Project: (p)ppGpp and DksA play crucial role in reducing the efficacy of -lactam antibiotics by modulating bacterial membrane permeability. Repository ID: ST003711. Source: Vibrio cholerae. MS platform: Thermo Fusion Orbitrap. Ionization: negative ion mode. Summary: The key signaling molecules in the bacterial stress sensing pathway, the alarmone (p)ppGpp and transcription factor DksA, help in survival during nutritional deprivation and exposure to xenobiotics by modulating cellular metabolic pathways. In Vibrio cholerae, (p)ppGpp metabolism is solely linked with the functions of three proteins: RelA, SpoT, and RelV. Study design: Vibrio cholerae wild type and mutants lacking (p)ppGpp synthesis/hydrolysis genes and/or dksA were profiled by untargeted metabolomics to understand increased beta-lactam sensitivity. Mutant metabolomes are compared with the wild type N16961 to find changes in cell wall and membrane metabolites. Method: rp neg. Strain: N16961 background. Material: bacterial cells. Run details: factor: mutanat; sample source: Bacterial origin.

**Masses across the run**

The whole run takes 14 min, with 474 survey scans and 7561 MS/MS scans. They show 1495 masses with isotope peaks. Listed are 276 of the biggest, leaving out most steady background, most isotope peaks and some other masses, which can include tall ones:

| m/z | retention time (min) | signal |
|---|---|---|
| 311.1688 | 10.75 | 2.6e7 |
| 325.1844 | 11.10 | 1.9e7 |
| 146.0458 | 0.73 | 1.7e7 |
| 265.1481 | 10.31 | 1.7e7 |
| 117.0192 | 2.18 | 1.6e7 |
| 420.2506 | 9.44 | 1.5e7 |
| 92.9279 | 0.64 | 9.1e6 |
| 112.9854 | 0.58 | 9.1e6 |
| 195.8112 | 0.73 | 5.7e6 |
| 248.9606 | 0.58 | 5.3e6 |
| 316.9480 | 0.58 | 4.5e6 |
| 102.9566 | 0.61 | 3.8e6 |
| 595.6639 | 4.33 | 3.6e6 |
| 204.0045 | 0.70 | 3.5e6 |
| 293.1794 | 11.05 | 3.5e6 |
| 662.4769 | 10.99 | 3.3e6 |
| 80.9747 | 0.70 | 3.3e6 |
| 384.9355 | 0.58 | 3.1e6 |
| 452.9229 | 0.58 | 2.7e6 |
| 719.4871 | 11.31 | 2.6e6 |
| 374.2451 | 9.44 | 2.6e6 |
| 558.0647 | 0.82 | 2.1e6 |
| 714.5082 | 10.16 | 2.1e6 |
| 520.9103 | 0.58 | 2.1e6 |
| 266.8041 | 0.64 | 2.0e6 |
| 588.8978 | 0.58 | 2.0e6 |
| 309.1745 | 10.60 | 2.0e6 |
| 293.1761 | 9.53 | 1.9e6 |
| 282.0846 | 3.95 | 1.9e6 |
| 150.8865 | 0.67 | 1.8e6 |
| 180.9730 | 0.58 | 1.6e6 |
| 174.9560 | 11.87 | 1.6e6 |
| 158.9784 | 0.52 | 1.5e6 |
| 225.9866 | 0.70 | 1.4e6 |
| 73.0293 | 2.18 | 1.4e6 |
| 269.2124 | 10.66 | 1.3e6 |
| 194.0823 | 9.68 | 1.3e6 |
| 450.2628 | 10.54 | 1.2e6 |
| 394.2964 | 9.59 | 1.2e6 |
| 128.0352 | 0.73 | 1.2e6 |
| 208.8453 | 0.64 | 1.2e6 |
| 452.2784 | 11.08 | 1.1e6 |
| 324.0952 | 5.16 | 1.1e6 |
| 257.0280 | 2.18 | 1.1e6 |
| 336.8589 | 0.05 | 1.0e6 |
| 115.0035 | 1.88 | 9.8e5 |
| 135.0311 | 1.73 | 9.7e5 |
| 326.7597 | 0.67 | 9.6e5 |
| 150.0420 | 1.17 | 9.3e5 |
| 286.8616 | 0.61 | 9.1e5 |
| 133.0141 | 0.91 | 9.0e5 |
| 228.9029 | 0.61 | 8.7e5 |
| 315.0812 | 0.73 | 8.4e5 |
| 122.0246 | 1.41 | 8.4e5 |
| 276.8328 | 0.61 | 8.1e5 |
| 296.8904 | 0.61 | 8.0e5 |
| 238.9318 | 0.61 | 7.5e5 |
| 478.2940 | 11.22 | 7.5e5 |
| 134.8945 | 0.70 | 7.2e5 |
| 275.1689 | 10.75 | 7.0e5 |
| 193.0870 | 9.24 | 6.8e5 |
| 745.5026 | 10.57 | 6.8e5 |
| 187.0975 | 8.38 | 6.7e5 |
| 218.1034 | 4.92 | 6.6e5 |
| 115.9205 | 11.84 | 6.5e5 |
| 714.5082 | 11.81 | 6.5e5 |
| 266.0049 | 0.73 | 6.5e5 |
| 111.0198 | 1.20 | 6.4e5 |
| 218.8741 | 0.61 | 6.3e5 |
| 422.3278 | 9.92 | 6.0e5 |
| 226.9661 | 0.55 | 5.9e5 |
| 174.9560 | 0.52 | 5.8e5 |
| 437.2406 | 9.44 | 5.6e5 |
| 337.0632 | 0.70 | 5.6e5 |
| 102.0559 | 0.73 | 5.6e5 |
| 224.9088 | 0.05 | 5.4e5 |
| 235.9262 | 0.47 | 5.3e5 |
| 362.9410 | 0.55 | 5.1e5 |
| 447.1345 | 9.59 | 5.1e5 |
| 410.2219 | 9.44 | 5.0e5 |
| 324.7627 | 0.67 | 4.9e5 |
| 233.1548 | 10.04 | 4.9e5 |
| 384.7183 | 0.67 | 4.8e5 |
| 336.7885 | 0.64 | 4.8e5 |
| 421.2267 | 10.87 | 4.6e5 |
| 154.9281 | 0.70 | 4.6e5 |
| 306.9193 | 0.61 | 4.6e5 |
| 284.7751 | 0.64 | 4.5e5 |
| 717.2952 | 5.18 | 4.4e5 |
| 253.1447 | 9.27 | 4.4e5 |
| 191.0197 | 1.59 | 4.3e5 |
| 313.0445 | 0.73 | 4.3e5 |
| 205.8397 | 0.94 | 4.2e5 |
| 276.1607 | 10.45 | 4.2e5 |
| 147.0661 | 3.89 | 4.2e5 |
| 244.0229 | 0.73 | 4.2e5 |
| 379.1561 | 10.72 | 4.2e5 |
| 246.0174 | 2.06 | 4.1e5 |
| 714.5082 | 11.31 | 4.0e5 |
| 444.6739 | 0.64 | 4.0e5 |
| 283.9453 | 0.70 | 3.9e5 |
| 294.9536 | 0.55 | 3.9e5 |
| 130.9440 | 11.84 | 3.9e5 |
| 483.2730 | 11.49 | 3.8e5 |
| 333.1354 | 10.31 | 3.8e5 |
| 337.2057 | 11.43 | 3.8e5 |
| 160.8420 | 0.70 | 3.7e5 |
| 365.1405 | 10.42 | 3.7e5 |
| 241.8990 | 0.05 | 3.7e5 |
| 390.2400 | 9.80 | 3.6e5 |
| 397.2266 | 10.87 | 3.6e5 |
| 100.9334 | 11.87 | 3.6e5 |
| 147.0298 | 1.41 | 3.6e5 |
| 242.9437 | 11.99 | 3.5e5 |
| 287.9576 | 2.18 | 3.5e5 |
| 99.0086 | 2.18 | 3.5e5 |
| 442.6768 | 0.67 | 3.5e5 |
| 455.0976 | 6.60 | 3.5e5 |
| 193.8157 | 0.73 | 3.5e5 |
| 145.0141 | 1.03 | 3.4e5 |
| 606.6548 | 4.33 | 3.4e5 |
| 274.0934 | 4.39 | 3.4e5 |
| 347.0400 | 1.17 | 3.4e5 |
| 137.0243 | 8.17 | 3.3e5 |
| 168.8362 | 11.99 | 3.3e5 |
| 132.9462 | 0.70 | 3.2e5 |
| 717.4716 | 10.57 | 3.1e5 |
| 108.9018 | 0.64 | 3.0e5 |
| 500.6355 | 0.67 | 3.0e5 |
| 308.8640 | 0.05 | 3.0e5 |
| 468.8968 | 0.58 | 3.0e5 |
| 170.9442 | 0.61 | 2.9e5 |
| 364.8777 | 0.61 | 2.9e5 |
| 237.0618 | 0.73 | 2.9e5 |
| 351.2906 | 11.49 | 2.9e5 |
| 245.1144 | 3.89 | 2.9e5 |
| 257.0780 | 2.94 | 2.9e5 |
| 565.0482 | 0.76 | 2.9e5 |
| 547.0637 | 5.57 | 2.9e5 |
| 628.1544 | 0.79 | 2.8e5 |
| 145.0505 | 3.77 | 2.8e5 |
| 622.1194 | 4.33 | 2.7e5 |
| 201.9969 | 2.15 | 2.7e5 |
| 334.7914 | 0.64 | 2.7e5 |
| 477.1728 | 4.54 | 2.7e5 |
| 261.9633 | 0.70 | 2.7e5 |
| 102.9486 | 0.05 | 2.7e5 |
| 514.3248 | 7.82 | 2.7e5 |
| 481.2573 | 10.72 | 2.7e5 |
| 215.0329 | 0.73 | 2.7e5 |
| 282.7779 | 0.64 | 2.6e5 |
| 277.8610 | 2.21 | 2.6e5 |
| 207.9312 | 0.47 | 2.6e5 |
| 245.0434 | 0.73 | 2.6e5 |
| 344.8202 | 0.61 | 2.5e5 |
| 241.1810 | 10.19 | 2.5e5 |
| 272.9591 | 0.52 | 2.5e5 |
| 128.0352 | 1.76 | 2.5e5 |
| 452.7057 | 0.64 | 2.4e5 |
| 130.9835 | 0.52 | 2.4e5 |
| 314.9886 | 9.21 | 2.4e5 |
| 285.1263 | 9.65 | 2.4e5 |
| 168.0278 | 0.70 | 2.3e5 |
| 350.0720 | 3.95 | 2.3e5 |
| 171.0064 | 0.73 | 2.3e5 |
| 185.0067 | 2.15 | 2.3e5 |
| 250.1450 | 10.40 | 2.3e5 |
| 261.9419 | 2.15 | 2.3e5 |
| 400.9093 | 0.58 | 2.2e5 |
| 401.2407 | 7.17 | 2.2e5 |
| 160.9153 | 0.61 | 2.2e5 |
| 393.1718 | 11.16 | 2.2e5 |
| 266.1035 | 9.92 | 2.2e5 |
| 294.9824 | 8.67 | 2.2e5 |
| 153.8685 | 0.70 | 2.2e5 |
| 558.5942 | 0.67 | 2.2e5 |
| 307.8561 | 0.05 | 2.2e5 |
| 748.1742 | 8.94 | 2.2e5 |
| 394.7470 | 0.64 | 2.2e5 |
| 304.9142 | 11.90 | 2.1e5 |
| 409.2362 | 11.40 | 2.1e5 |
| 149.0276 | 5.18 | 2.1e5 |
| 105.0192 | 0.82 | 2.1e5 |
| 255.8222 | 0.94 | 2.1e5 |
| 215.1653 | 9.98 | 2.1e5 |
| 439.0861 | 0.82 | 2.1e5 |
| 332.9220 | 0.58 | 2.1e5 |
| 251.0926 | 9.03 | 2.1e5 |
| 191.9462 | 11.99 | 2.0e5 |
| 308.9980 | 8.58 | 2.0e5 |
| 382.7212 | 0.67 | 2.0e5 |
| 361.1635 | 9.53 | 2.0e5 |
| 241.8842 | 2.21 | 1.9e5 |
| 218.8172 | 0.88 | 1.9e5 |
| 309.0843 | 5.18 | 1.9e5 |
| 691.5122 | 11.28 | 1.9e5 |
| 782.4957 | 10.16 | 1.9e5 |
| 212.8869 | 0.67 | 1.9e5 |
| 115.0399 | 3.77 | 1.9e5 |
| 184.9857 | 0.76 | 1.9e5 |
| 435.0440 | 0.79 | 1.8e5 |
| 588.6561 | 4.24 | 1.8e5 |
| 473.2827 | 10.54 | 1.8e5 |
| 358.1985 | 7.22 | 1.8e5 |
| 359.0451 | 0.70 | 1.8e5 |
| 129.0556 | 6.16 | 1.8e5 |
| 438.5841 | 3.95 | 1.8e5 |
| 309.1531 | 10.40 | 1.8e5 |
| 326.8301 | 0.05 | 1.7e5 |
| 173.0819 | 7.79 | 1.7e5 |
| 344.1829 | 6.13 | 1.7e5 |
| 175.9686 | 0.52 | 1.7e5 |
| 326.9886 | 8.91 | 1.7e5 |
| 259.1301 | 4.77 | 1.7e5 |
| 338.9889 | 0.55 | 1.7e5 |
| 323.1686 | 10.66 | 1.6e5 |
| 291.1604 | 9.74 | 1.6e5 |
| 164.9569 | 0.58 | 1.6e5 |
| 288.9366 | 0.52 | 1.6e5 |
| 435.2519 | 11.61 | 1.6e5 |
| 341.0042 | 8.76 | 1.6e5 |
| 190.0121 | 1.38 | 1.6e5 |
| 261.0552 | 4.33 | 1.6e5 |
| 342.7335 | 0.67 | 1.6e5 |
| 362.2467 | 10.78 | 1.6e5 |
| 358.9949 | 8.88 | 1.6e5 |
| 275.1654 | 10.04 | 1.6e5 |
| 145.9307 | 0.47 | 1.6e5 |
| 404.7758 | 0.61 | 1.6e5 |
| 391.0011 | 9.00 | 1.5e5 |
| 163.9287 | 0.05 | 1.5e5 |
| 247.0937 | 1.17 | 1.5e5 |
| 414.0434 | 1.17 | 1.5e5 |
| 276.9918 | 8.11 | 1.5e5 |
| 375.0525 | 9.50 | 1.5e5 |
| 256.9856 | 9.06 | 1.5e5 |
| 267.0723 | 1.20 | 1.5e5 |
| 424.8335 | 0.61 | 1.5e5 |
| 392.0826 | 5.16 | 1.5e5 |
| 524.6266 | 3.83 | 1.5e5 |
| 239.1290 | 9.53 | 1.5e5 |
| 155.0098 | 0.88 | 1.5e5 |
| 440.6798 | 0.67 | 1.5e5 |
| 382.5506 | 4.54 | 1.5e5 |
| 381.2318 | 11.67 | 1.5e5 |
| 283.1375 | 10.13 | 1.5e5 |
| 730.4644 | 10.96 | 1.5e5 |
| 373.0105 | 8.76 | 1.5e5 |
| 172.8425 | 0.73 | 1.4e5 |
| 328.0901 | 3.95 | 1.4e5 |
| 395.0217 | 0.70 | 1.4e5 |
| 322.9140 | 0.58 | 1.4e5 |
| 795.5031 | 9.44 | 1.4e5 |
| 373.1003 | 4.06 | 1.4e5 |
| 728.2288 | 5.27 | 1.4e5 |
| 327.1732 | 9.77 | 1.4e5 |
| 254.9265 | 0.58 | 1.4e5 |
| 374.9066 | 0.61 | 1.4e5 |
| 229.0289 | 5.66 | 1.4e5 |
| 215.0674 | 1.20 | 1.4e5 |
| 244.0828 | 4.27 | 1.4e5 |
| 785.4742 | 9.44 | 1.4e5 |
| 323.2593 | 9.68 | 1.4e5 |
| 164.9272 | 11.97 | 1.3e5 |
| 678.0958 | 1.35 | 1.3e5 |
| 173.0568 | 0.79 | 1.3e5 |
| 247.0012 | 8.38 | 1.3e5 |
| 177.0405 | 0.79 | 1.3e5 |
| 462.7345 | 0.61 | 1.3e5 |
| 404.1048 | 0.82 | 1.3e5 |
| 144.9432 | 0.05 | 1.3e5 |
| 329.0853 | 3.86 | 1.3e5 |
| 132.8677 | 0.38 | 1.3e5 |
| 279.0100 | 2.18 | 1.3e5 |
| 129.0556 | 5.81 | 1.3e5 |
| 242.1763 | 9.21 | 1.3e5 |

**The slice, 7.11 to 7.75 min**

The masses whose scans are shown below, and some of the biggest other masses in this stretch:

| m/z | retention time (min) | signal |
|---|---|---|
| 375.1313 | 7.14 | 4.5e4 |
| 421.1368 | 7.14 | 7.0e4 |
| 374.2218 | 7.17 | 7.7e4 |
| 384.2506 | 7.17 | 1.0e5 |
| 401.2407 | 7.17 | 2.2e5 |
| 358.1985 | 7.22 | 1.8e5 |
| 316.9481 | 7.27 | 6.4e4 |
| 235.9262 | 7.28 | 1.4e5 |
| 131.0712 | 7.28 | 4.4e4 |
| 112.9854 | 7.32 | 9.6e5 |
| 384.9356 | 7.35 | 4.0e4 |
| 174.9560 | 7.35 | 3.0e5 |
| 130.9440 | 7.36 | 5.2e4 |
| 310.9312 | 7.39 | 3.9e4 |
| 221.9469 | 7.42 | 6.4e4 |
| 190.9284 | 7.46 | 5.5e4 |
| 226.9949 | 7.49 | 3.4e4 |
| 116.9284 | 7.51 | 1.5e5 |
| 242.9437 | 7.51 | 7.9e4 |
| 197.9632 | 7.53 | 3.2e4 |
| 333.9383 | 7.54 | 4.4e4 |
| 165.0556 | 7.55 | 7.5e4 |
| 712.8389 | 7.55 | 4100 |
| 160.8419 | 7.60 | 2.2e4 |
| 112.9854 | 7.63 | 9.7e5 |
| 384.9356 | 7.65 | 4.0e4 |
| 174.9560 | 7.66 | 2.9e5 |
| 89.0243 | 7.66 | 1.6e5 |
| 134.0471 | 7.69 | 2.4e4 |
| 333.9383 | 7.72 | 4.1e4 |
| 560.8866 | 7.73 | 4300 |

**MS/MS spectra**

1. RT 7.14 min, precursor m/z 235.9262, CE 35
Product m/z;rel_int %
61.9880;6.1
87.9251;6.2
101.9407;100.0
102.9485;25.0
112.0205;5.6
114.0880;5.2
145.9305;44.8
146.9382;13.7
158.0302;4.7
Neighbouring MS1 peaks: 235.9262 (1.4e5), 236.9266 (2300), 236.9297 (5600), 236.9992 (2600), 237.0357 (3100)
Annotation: Reads as inorganic or metal-containing ion.

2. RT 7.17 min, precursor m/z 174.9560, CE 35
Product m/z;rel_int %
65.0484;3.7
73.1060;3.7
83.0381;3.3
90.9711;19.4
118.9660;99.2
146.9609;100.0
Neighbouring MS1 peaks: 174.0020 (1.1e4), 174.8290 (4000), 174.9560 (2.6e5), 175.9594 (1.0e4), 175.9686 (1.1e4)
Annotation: Likely calcium adduct ion: CaC3H3O6-.

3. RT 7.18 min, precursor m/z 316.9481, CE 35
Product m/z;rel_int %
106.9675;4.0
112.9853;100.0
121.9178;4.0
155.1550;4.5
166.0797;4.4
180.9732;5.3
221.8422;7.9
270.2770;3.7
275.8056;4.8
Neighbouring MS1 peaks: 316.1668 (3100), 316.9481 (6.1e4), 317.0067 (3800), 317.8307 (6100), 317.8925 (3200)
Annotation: Likely salt cluster ion: C5H5O10Na4-.

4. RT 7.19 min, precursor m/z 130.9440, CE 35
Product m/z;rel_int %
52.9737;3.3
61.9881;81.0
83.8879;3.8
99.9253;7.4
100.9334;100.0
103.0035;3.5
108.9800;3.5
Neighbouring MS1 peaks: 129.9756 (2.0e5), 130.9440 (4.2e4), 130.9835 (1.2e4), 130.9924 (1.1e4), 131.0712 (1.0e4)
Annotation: Reads as inorganic or metal-containing ion. The spectrum may be mixed.

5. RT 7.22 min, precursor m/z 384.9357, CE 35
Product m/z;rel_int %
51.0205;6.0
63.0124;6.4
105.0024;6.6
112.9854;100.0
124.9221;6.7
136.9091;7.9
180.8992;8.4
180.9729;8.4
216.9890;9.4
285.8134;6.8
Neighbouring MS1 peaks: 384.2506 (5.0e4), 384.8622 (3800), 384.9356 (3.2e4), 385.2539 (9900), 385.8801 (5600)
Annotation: Likely salt cluster ion: C6O6F9Na2-. The spectrum may be mixed.

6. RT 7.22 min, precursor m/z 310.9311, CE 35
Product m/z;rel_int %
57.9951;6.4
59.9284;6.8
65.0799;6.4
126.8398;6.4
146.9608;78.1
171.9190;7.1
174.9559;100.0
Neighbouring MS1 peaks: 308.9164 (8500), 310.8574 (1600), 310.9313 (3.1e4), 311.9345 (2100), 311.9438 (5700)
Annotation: Reads as inorganic or metal-containing ion. A better scan would help confirm this.

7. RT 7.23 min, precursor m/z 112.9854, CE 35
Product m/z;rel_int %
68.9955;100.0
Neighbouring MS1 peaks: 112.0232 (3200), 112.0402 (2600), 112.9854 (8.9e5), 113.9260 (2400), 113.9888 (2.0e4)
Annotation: [M-H]- of C2HF3O2, probably Trifluoroacetic acid, O=C(O)C(F)(F)F. Likely class: Carboxylic acids and derivatives. A better scan would help confirm this.
Peak formulas, by exact mass:
68.9955 CF3- (CO2 lost)
Ranked candidates for C2HF3O2 [M-H]-:
77% Trifluoroacetic acid, O=C(O)C(F)(F)F
23% something else

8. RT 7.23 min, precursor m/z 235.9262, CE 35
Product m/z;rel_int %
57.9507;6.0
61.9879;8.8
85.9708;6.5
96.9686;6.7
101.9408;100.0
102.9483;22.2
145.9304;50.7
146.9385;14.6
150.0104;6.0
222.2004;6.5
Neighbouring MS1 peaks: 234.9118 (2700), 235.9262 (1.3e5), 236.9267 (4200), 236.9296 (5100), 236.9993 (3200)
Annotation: Reads as inorganic or metal-containing ion.

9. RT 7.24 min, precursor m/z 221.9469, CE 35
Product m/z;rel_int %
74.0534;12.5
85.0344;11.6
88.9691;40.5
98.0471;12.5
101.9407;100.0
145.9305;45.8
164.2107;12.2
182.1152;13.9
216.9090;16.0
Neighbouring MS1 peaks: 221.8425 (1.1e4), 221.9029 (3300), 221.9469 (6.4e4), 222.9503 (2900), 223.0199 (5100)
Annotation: Reads as metal adduct ion.

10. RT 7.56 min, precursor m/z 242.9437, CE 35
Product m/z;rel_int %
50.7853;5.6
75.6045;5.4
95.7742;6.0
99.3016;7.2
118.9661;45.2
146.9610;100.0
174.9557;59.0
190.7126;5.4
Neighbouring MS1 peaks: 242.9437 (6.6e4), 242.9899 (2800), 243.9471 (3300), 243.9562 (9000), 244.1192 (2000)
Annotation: Reads as inorganic or metal-containing ion. A better scan would help confirm this.

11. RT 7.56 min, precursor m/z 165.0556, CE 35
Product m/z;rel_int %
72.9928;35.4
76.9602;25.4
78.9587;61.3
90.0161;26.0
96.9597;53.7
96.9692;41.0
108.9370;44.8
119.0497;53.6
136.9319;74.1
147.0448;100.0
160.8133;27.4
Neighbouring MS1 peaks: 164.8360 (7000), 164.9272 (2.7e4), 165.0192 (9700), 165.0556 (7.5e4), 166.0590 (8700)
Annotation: The ion is C9H9O3-. A better scan would help confirm this. Some main peaks are unassigned, so the spectrum may be mixed.

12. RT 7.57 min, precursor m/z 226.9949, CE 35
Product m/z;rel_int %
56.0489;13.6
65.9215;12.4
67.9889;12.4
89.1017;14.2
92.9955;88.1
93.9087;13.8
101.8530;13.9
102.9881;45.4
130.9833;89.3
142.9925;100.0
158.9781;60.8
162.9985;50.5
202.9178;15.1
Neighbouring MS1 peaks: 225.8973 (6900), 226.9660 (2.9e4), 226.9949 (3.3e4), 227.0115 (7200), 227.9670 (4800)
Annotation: Tentative composition C5H2F7O2-. This spectrum alone may not be enough to confirm it. Some main peaks are unassigned, so the spectrum may be mixed. The spectrum may be mixed.

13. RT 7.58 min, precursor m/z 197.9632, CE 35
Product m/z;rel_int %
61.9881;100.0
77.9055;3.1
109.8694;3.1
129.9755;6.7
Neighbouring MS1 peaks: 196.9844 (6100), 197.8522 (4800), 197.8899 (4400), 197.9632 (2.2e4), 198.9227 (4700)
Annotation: Likely salt cluster ion: C2H2NO7Na2-. A better scan would help confirm this.

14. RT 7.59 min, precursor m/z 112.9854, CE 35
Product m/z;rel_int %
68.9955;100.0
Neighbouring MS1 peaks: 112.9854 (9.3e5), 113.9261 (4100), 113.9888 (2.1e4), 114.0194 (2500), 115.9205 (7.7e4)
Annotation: [M-H]- of C2HF3O2, probably Trifluoroacetic acid, O=C(O)C(F)(F)F. Likely class: Carboxylic acids and derivatives.
Peak formulas, by exact mass:
68.9955 CF3- (CO2 lost)
Ranked candidates for C2HF3O2 [M-H]-:
81% Trifluoroacetic acid, O=C(O)C(F)(F)F
19% something else

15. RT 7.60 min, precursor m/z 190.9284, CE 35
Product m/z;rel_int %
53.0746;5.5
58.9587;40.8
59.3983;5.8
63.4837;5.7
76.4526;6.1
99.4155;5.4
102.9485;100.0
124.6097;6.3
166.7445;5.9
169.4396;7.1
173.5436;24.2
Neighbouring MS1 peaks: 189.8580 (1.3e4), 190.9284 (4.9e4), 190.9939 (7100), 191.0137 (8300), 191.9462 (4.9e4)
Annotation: Reads as inorganic or metal-containing ion. A better scan would help confirm this.

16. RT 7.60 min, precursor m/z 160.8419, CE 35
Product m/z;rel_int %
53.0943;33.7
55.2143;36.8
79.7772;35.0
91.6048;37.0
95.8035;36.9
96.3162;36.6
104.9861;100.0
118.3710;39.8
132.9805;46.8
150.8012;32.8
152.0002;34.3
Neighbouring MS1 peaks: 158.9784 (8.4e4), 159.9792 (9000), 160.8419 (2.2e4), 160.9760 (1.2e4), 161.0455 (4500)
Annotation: Reads as inorganic or metal-containing ion. A better scan would help confirm this.

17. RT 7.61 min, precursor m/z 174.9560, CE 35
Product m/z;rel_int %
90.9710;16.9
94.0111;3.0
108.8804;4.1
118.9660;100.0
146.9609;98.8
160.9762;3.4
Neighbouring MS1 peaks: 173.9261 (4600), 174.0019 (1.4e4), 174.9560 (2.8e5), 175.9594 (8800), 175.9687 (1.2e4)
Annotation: Likely calcium adduct ion: CaC3H3O6-.

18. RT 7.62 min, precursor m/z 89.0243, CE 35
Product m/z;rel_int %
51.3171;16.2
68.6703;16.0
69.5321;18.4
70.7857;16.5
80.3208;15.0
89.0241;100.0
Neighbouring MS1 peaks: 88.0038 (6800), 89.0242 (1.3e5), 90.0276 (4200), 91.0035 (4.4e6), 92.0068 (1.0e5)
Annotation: Tentative composition C3H5O3-. May be an in-source fragment.

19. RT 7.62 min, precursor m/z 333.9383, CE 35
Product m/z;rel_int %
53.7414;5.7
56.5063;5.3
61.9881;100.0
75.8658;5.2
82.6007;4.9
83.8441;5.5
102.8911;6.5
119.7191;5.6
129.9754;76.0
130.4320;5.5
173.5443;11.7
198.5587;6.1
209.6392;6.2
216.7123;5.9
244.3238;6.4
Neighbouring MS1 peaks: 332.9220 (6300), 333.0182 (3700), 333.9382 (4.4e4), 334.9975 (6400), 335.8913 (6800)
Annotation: Likely salt cluster ion: C4H4NO11Na4-.

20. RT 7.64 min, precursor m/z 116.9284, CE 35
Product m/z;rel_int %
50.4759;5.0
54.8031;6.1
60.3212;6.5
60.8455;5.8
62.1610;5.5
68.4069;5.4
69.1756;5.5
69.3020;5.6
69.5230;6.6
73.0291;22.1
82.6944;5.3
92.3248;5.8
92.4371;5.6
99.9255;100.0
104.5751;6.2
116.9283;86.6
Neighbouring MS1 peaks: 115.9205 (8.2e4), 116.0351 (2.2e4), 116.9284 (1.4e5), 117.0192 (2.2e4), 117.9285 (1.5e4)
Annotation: Reads as inorganic or metal-containing ion. A better scan would help confirm this.

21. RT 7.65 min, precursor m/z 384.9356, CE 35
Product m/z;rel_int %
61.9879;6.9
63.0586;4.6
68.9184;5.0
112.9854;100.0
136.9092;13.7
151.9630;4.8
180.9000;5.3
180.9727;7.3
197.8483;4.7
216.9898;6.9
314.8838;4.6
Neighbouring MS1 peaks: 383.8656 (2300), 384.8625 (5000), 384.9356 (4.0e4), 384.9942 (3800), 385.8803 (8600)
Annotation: Likely salt cluster ion: C6O6F9Na2-.

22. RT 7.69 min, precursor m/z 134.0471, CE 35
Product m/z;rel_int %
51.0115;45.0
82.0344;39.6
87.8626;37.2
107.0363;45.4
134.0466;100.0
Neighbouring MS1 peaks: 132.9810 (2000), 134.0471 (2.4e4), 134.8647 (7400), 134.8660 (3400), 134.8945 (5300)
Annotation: Tentative composition C5H4N5-.
Peak formulas, by exact mass:
51.0115 C3HN-•
107.0363 C4H3N4- (HCN lost)
134.0466 C5H4N5- (precursor)
Ranked candidates for C5H5N5 [M-H]-:
40% Adenine, Nc1nc[nH]c2ncnc1-2
60% something else

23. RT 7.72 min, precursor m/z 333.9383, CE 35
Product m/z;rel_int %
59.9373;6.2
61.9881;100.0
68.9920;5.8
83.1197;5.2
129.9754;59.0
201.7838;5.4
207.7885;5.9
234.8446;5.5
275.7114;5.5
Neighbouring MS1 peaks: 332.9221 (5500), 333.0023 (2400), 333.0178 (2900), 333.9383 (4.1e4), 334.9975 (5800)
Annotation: Likely salt cluster ion: C4NO7F6Na2-. A better scan would help confirm this.

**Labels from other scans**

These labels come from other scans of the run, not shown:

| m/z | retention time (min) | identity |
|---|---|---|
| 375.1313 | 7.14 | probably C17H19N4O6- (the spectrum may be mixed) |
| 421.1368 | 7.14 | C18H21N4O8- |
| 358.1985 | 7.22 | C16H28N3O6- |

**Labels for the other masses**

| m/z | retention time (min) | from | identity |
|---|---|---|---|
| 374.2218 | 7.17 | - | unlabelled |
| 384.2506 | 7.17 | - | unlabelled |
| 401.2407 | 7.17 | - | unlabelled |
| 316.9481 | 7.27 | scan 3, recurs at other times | probably a salt cluster ion (perhaps background, or a peak's tail) |
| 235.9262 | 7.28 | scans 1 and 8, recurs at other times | probably an inorganic or metal-containing ion (perhaps background, or a peak's tail) |
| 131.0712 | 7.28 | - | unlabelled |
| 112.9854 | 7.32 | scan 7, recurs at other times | likely Trifluoroacetic acid, C2HF3O2 [M-H]-, usually a lab contaminant (perhaps background, or a peak's tail) |
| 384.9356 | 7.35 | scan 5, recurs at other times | probably a salt cluster ion (perhaps background, or a peak's tail) |
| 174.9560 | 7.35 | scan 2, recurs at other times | probably a calcium adduct ion (perhaps background, or a peak's tail) |
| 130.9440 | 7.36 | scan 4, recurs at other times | probably an inorganic or metal-containing ion (perhaps background, or a peak's tail) |
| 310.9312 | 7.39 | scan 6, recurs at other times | probably an inorganic or metal-containing ion (perhaps background, or a peak's tail) |
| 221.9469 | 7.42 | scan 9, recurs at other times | probably a metal adduct ion (perhaps background, or a peak's tail) |
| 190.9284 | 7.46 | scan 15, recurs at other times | probably an inorganic or metal-containing ion (perhaps background, or a peak's tail) |
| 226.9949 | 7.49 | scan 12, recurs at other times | tentatively C5H2F7O2- (the spectrum may be mixed) (perhaps background, or a peak's tail) |
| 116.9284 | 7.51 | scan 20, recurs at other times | probably an inorganic or metal-containing ion (perhaps background, or a peak's tail) |
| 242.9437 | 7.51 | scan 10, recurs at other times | probably an inorganic or metal-containing ion (perhaps background, or a peak's tail) |
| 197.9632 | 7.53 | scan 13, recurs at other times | probably a salt cluster ion (perhaps background, or a peak's tail) |
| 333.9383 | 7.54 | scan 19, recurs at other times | probably a salt cluster ion (perhaps background, or a peak's tail) |
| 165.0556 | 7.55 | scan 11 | probably C9H9O3- (the spectrum may be mixed) |
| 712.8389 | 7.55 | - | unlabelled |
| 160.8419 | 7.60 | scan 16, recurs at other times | probably an inorganic or metal-containing ion (perhaps background, or a peak's tail) |
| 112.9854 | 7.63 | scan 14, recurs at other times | likely Trifluoroacetic acid, C2HF3O2 [M-H]-, usually a lab contaminant (perhaps background, or a peak's tail) |
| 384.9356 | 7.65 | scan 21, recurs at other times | probably a salt cluster ion (perhaps background, or a peak's tail) |
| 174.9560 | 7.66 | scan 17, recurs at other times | probably a calcium adduct ion (perhaps background, or a peak's tail) |
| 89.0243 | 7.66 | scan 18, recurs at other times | tentatively C3H5O3- (perhaps background, or a peak's tail) |
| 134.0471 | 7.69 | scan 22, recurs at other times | tentatively C5H4N5- (perhaps background, or a peak's tail) |
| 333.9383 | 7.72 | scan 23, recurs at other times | probably a salt cluster ion (perhaps background, or a peak's tail) |
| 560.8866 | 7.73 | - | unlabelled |